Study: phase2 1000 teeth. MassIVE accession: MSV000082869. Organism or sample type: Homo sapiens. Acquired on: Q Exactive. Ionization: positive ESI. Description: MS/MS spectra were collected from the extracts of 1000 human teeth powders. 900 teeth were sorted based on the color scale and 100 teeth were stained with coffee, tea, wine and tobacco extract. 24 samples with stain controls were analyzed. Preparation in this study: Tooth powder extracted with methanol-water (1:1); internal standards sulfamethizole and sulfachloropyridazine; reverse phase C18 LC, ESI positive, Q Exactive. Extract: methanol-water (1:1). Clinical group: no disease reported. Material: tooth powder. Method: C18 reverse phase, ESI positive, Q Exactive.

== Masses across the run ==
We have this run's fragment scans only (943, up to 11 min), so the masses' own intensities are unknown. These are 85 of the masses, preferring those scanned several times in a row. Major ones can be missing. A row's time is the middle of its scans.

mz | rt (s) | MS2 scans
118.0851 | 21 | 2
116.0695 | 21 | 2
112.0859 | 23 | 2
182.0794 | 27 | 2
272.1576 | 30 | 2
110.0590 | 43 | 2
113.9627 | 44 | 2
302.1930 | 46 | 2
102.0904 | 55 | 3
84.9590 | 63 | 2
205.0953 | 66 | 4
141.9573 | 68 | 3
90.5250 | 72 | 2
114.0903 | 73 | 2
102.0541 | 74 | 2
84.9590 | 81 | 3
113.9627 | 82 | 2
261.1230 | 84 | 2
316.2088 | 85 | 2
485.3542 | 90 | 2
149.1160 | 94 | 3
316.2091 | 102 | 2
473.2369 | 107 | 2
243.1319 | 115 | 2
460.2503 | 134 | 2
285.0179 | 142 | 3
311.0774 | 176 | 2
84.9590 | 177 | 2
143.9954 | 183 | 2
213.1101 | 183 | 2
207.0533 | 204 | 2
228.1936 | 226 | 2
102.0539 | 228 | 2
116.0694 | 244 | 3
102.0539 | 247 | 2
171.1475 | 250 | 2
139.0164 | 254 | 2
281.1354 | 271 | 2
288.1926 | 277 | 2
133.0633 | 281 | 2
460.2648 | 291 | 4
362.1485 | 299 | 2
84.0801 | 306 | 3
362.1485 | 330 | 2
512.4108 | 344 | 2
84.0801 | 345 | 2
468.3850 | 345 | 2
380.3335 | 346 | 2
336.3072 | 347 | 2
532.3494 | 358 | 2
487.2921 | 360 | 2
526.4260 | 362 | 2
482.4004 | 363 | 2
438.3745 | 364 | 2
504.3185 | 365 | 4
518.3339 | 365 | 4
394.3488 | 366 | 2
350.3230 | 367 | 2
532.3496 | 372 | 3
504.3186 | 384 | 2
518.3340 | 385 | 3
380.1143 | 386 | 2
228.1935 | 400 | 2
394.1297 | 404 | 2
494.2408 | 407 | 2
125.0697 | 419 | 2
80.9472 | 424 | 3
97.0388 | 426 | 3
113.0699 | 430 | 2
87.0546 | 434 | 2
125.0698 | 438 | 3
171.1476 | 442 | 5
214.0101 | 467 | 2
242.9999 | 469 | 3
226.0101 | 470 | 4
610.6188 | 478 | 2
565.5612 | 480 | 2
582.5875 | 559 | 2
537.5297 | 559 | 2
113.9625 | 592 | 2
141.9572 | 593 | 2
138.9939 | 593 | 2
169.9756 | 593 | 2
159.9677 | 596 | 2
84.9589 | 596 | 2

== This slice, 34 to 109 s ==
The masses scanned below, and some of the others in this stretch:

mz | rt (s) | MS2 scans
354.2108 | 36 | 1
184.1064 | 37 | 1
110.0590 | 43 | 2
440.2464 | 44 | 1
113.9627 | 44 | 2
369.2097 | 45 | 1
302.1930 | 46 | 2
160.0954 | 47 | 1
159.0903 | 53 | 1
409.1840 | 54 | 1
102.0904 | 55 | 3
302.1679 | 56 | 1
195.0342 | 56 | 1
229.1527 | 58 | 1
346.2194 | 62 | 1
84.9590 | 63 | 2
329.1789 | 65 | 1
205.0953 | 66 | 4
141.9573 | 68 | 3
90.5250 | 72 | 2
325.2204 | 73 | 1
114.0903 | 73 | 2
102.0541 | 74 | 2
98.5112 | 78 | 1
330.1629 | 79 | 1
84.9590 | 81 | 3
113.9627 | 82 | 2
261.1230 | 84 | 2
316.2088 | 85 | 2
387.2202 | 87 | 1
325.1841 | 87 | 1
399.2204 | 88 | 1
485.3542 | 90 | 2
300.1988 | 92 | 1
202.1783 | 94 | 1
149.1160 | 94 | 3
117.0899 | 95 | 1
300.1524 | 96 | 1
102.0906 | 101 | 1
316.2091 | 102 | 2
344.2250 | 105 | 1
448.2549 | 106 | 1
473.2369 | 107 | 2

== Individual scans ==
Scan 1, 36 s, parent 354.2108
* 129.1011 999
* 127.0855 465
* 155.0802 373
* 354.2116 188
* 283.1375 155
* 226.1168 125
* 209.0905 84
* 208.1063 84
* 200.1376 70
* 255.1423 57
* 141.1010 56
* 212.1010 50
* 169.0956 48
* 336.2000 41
Ion C16H28N5O4+, likely [M+H]+ of C16H27N5O4; structure open. (p = 0.92).
Assigned peaks: 354.2116 C16H28N5O4+ precursor | 336.2000 C16H26N5O3+ loss of H2O | 283.1375 C12H19N4O4+ loss of C4H9N | 255.1423 C11H19N4O3+ loss of C5H9NO | 226.1168 C10H16N3O3+ | 212.1010 C9H14N3O3+ | 209.0905 C10H13N2O3+ | 208.1063 C10H14N3O2+ | 200.1376 C9H18N3O2+ | 169.0956 C8H13N2O2+ | 155.0802 C7H11N2O2+ | 141.1010 C7H13N2O+ | 129.1011 C6H13N2O+ | 127.0855 C6H11N2O+

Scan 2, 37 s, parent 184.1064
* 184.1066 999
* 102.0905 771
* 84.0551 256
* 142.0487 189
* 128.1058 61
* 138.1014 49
Ion C8H14N3O2+, likely [M+H]+ of C8H13N3O2; structure open. (p = 0.72).
Assigned peaks: 184.1066 C8H14N3O2+ precursor | 138.1014 C7H12N3+ loss of CH2O2 | 128.1058 C7H14NO+ loss of CN2O | 102.0905 C5H12NO+ loss of C3H2N2O | 84.0551 C3H6N3+

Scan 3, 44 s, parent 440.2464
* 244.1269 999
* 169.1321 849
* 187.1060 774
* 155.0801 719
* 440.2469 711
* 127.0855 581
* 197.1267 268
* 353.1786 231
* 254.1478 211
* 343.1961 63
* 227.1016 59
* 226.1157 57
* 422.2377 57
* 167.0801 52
Ion C20H34N5O6+, likely [M+H]+ of C20H33N5O6; structure open. (p = 0.97).
Possible structures for C20H33N5O6 [M+H]+ (probability): CC(NC(=O)C1CCCN1C(=O)CNC(=O)C(NC(=O)C1CCCN1)C(C)C)C(=O)O (in silico): 0.20 | not listed: 0.80
Assigned peaks: 440.2469 C20H34N5O6+ precursor | 422.2377 C20H32N5O5+ loss of H2O | 353.1786 C16H25N4O5+ loss of C4H9NO | 254.1478 C12H20N3O3+ | 244.1269 C10H18N3O4+ | 227.1016 C10H15N2O4+ | 226.1157 C10H16N3O3+ | 197.1267 C10H17N2O2+ | 187.1060 C8H15N2O3+ | 169.1321 C9H17N2O+ | 167.0801 C8H11N2O2+ | 155.0801 C7H11N2O2+ | 127.0855 C6H11N2O+

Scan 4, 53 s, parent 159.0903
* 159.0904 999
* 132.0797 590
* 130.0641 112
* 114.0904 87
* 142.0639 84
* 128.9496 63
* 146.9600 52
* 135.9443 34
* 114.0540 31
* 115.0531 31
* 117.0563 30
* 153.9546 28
Ion formula C10H11N2+; adduct and structure open. (p = 1.00).
Assigned peaks: 159.0904 C10H11N2+ precursor | 142.0639 C10H8N+ loss of NH3 | 132.0797 C9H10N+ loss of HCN | 130.0641 C9H8N+ loss of CH3N | 115.0531 C9H7+ loss of CH4N2

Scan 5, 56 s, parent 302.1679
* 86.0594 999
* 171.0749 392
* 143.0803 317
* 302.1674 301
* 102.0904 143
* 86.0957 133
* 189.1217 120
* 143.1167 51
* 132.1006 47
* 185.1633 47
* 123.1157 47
Ion C13H24N3O5+, likely [M+H]+ of C13H23N3O5; structure open. (p = 1.00).
Possible structures for C13H23N3O5 [M+H]+ (probability): CC(C)CC(NC(=O)CNC(=O)C1CC(O)CN1)C(=O)O (in silico): 0.10 | CCC(C)C(NC(=O)CNC(=O)C1CC(O)CN1)C(=O)O (in silico): 0.06 | not listed: 0.84
Assigned peaks: 302.1674 C13H24N3O5+ precursor | 189.1217 C8H17N2O3+ | 185.1633 C10H21N2O+ | 171.0749 C7H11N2O3+ | 143.1167 C7H15N2O+ | 143.0803 C6H11N2O2+ | 132.1006 C6H14NO2+ | 123.1157 C9H15+ | 102.0904 C5H12NO+ | 86.0957 C5H12N+ | 86.0594 C4H8NO+

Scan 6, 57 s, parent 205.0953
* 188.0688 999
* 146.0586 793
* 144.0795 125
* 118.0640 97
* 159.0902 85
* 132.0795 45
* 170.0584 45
[M+H]+ of Tryptophan (C11H12N2O2); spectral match. NC(Cc1c[nH]c2ccccc12)C(=O)O The isomer O=C(O)CNCc1c[nH]c2ccccc12 fits about as well.
Assigned peaks: 188.0688 C11H10NO2+ loss of NH3 | 170.0584 C11H8NO+ loss of H2O + NH3 | 159.0902 C10H11N2+ loss of CH2O2 | 146.0586 C9H8NO+ loss of C2H5NO | 144.0795 C10H10N+ loss of CH3NO2 | 132.0795 C9H10N+ loss of C2H3NO2 | 118.0640 C8H8N+ loss of C3H5NO2

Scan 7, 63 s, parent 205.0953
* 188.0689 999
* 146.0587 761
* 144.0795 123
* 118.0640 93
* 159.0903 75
Level 2: Tryptophan | C11H12N2O2 | [M+H]+ | NC(Cc1c[nH]c2ccccc12)C(=O)O The spectrum does not separate it from O=C(O)CNCc1c[nH]c2ccccc12.
Assigned peaks: 188.0689 C11H10NO2+ loss of NH3 | 159.0903 C10H11N2+ loss of CH2O2 | 146.0587 C9H8NO+ loss of C2H5NO | 144.0795 C10H10N+ loss of CH3NO2 | 118.0640 C8H8N+ loss of C3H5NO2

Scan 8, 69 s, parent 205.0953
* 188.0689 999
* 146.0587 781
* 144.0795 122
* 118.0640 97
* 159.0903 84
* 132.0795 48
C11H12N2O2, seen as [M+H]+. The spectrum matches Tryptophan, NC(Cc1c[nH]c2ccccc12)C(=O)O (MSI level 2). The spectrum does not separate it from O=C(O)CNCc1c[nH]c2ccccc12.
Assigned peaks: 188.0689 C11H10NO2+ loss of NH3 | 159.0903 C10H11N2+ loss of CH2O2 | 146.0587 C9H8NO+ loss of C2H5NO | 144.0795 C10H10N+ loss of CH3NO2 | 132.0795 C9H10N+ loss of C2H3NO2 | 118.0640 C8H8N+ loss of C3H5NO2

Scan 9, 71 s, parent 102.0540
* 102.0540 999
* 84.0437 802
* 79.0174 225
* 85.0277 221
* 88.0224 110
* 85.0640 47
Ion C4H8NO2+, likely [M+H]+ of C4H7NO2; structure open. (p = 0.99).
Possible structures (probability): .gamma.-Amino-.beta.-hydroxybutyric acid, NCC(O)CC(=O)O as [M+H-H2O]+: 0.19 | 4-aminobut-2-enoic acid, NCC=CC(=O)O as [M+H]+: 0.04 | 3-iminobutanoic acid, CC(=N)CC(=O)O as [M+H]+: 0.03 | not listed: 0.74
Assigned peaks: 102.0540 C4H8NO2+ precursor | 85.0277 C4H5O2+ loss of NH3 | 84.0437 C4H6NO+ loss of H2O

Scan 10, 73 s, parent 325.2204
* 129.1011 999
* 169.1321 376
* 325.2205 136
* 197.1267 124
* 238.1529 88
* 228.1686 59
Ion C16H29N4O3+, likely [M+H]+ of C16H28N4O3; structure open. (p = 0.97). Likely class: Carboxylic acids and derivatives.
Possible structures for C16H28N4O3 [M+H]+ (probability): CC(C)C(NC(=O)C1CCCN1)C(=O)NCC(=O)N1CCCC1 (in silico): 0.15 | not listed: 0.85
Assigned peaks: 325.2205 C16H29N4O3+ precursor | 238.1529 C12H20N3O2+ loss of C4H9NO | 228.1686 C11H22N3O2+ loss of C5H7NO | 197.1267 C10H17N2O2+ | 169.1321 C9H17N2O+ | 129.1011 C6H13N2O+

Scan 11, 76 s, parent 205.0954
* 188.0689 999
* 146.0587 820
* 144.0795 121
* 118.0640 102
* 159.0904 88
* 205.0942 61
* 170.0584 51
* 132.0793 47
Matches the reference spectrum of Tryptophan. Formula C11H12N2O2, ion [M+H]+, structure NC(Cc1c[nH]c2ccccc12)C(=O)O. The spectrum does not separate it from O=C(O)CNCc1c[nH]c2ccccc12.
Assigned peaks: 205.0942 C11H13N2O2+ precursor | 188.0689 C11H10NO2+ loss of NH3 | 170.0584 C11H8NO+ loss of H2O + NH3 | 159.0904 C10H11N2+ loss of CH2O2 | 146.0587 C9H8NO+ loss of C2H5NO | 144.0795 C10H10N+ loss of CH3NO2 | 132.0793 C9H10N+ loss of C2H3NO2 | 118.0640 C8H8N+ loss of C3H5NO2

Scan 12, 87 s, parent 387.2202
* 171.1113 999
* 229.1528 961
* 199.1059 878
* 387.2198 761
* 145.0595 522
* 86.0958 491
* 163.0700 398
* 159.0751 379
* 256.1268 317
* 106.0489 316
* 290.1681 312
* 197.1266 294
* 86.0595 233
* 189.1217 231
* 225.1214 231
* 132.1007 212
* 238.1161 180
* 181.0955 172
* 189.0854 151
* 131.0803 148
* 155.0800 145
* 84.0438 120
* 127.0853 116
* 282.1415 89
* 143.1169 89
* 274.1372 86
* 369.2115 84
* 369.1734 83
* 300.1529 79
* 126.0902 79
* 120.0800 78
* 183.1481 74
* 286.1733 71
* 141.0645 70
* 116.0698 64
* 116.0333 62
Ion C17H31N4O6+, likely [M+H]+ of C17H30N4O6; structure open. (p = 0.98).
Assigned peaks: 387.2198 C17H31N4O6+ precursor | 300.1529 C13H22N3O5+ loss of C4H9NO | 290.1681 C12H24N3O5+ loss of C5H7NO | 286.1733 C13H24N3O4+ | 282.1415 C13H20N3O4+ | 274.1372 C11H20N3O5+ | 256.1268 C11H18N3O4+ | 238.1161 C11H16N3O3+ | 229.1528 C11H21N2O3+ | 225.1214 C11H17N2O3+ | 199.1059 C9H15N2O3+ | 197.1266 C10H17N2O2+ | 189.1217 C8H17N2O3+ | 189.0854 C7H13N2O4+ | 183.1481 C10H19N2O+ | 181.0955 C9H13N2O2+ | 171.1113 C8H15N2O2+ | 163.0700 C5H11N2O4+ | 159.0751 C6H11N2O3+ | 155.0800 C7H11N2O2+ | 145.0595 C5H9N2O3+ | 143.1169 C7H15N2O+ | 141.0645 C6H9N2O2+ | 132.1007 C6H14NO2+ | 131.0803 C5H11N2O2+ | 127.0853 C6H11N2O+ | 126.0902 C7H12NO+ | 120.0800 C8H10N+ | 116.0698 C5H10NO2+ | 116.0333 C4H6NO3+ | 106.0489 C3H8NO3+ | 86.0958 C5H12N+ | 86.0595 C4H8NO+ | 84.0438 C4H6NO+

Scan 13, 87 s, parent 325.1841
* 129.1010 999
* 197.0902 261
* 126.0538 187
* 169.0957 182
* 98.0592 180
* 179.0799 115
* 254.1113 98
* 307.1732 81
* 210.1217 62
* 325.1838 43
Ion C15H25N4O4+, likely [M+H]+ of C15H24N4O4; structure open. (p = 0.91). Likely class: Carboxylic acids and derivatives.
Possible structures for C15H24N4O4 [M+H]+ (probability): CC(NC(=O)C1CCCN1C=O)C(=O)NCC(=O)N1CCCC1 (in silico): 0.16 | not listed: 0.84
Assigned peaks: 325.1838 C15H25N4O4+ precursor | 307.1732 C15H23N4O3+ loss of H2O | 254.1113 C11H16N3O4+ loss of C4H9N | 210.1217 C10H16N3O2+ | 197.0902 C9H13N2O3+ | 179.0799 C9H11N2O2+ | 169.0957 C8H13N2O2+ | 129.1010 C6H13N2O+ | 126.0538 C6H8NO2+ | 98.0592 C5H8NO+

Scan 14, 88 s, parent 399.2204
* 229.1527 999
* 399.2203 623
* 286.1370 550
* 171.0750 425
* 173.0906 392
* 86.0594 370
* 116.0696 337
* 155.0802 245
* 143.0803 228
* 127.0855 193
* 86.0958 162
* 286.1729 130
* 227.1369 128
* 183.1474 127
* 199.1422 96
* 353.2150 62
Ion C18H31N4O6+, likely [M+H]+ of C18H30N4O6; structure open. (p = 0.96).
Assigned peaks: 399.2203 C18H31N4O6+ precursor | 353.2150 C17H29N4O4+ loss of CH2O2 | 286.1729 C13H24N3O4+ | 286.1370 C12H20N3O5+ | 229.1527 C11H21N2O3+ | 227.1369 C11H19N2O3+ | 199.1422 C10H19N2O2+ | 183.1474 C10H19N2O+ | 173.0906 C7H13N2O3+ | 171.0750 C7H11N2O3+ | 155.0802 C7H11N2O2+ | 143.0803 C6H11N2O2+ | 127.0855 C6H11N2O+ | 116.0696 C5H10NO2+ | 86.0958 C5H12N+ | 86.0594 C4H8NO+

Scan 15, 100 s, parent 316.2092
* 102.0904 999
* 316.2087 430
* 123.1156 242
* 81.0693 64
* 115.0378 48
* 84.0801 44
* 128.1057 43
Ion C16H30NO5+, likely [M+H]+ of C16H29NO5; structure open. (p = 0.91). Likely class: Fatty Acyls.
Possible structures for C16H29NO5 [M+H]+ (probability): COC(=O)CCC(=O)OCCN1C(C)(C)CC(O)CC1(C)C: 0.11 | CC1(C)CC(OC(=O)CCCC(=O)O)CC(C)(C)N1CCO (in silico): 0.03 | COC(=O)CCC(=O)OC1CC(C)(C)N(CCO)C(C)(C)C1 (in silico): 0.03 | not listed: 0.83
Assigned peaks: 316.2087 C16H30NO5+ precursor | 128.1057 C7H14NO+ | 123.1156 C9H15+ | 115.0378 C5H7O3+ | 102.0904 C5H12NO+ | 84.0801 C5H10N+ | 81.0693 C6H9+

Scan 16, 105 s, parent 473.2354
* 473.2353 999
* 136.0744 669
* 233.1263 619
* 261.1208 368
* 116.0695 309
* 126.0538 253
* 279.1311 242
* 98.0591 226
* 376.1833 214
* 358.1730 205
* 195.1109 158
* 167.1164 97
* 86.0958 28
Ion C24H33N4O6+, likely [M+H]+ of C24H32N4O6; structure open. (p = 0.99).
Possible structures for C24H32N4O6 [M+H]+ (probability): O=C(O)C1CCCN1C(=O)C(Cc1ccc(O)cc1)NC(=O)C1CCCN1C(=O)C1CCCN1 (in silico): 0.23 | not listed: 0.77
Assigned peaks: 473.2353 C24H33N4O6+ precursor | 376.1833 C19H26N3O5+ loss of C5H7NO | 358.1730 C19H24N3O4+ | 279.1311 C14H19N2O4+ | 261.1208 C14H17N2O3+ | 233.1263 C13H17N2O2+ | 195.1109 C10H15N2O2+ | 167.1164 C9H15N2O+ | 136.0744 C8H10NO+ | 126.0538 C6H8NO2+ | 116.0695 C5H10NO2+ | 98.0591 C5H8NO+ | 86.0958 C5H12N+

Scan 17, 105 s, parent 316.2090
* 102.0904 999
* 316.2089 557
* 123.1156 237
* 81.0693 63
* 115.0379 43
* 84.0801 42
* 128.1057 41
Ion C16H30NO5+, likely [M+H]+ of C16H29NO5; structure open. (p = 0.91). Likely class: Fatty Acyls.
Possible structures for C16H29NO5 [M+H]+ (probability): COC(=O)CCC(=O)OCCN1C(C)(C)CC(O)CC1(C)C: 0.11 | CC1(C)CC(OC(=O)CCCC(=O)O)CC(C)(C)N1CCO (in silico): 0.03 | COC(=O)CCC(=O)OC1CC(C)(C)N(CCO)C(C)(C)C1 (in silico): 0.03 | not listed: 0.83
Assigned peaks: 316.2089 C16H30NO5+ precursor | 128.1057 C7H14NO+ | 123.1156 C9H15+ | 115.0379 C5H7O3+ | 102.0904 C5H12NO+ | 84.0801 C5H10N+ | 81.0693 C6H9+

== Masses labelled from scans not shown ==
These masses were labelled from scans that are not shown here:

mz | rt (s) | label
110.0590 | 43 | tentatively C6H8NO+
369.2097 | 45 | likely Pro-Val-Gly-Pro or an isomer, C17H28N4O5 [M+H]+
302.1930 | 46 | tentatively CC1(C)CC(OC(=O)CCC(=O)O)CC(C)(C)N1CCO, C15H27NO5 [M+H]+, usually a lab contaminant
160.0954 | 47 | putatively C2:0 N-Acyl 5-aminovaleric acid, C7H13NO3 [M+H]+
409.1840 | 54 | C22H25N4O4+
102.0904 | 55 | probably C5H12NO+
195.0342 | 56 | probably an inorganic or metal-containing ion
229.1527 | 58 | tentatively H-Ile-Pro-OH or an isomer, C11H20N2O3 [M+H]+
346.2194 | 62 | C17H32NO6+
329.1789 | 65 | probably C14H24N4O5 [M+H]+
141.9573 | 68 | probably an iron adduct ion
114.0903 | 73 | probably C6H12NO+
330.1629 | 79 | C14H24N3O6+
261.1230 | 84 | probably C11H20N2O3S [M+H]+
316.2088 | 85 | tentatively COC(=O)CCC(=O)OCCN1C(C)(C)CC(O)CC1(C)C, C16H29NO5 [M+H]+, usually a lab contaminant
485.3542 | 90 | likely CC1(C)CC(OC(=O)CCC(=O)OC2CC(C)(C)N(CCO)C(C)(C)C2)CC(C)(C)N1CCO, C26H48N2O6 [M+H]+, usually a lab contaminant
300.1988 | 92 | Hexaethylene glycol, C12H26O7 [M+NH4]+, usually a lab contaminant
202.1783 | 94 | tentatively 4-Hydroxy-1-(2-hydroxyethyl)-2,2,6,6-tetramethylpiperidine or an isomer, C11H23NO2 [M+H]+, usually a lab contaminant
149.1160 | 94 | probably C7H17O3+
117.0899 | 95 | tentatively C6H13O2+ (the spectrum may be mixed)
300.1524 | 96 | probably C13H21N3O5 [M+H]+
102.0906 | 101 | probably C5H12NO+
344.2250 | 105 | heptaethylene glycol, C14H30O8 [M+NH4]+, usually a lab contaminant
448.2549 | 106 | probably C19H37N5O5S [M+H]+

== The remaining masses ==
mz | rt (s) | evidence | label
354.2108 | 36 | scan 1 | probably C16H27N5O4 [M+H]+
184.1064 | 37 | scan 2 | probably C8H13N3O2 [M+H]+
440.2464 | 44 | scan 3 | probably C20H33N5O6 [M+H]+
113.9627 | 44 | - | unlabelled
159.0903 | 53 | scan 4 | C10H11N2+
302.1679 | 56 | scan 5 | probably C13H23N3O5 [M+H]+
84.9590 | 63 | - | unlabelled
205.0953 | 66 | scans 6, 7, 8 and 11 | putatively Tryptophan or an isomer, C11H12N2O2 [M+H]+
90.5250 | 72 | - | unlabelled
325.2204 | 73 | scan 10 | probably C16H28N4O3 [M+H]+
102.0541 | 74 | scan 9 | probably C4H7NO2 [M+H]+
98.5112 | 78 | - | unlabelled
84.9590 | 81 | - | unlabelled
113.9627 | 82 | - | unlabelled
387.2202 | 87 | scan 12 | probably C17H30N4O6 [M+H]+
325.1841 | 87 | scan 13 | probably C15H24N4O4 [M+H]+
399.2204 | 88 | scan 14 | probably C18H30N4O6 [M+H]+
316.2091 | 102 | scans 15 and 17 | probably C16H29NO5 [M+H]+
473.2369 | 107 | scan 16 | probably C24H32N4O6 [M+H]+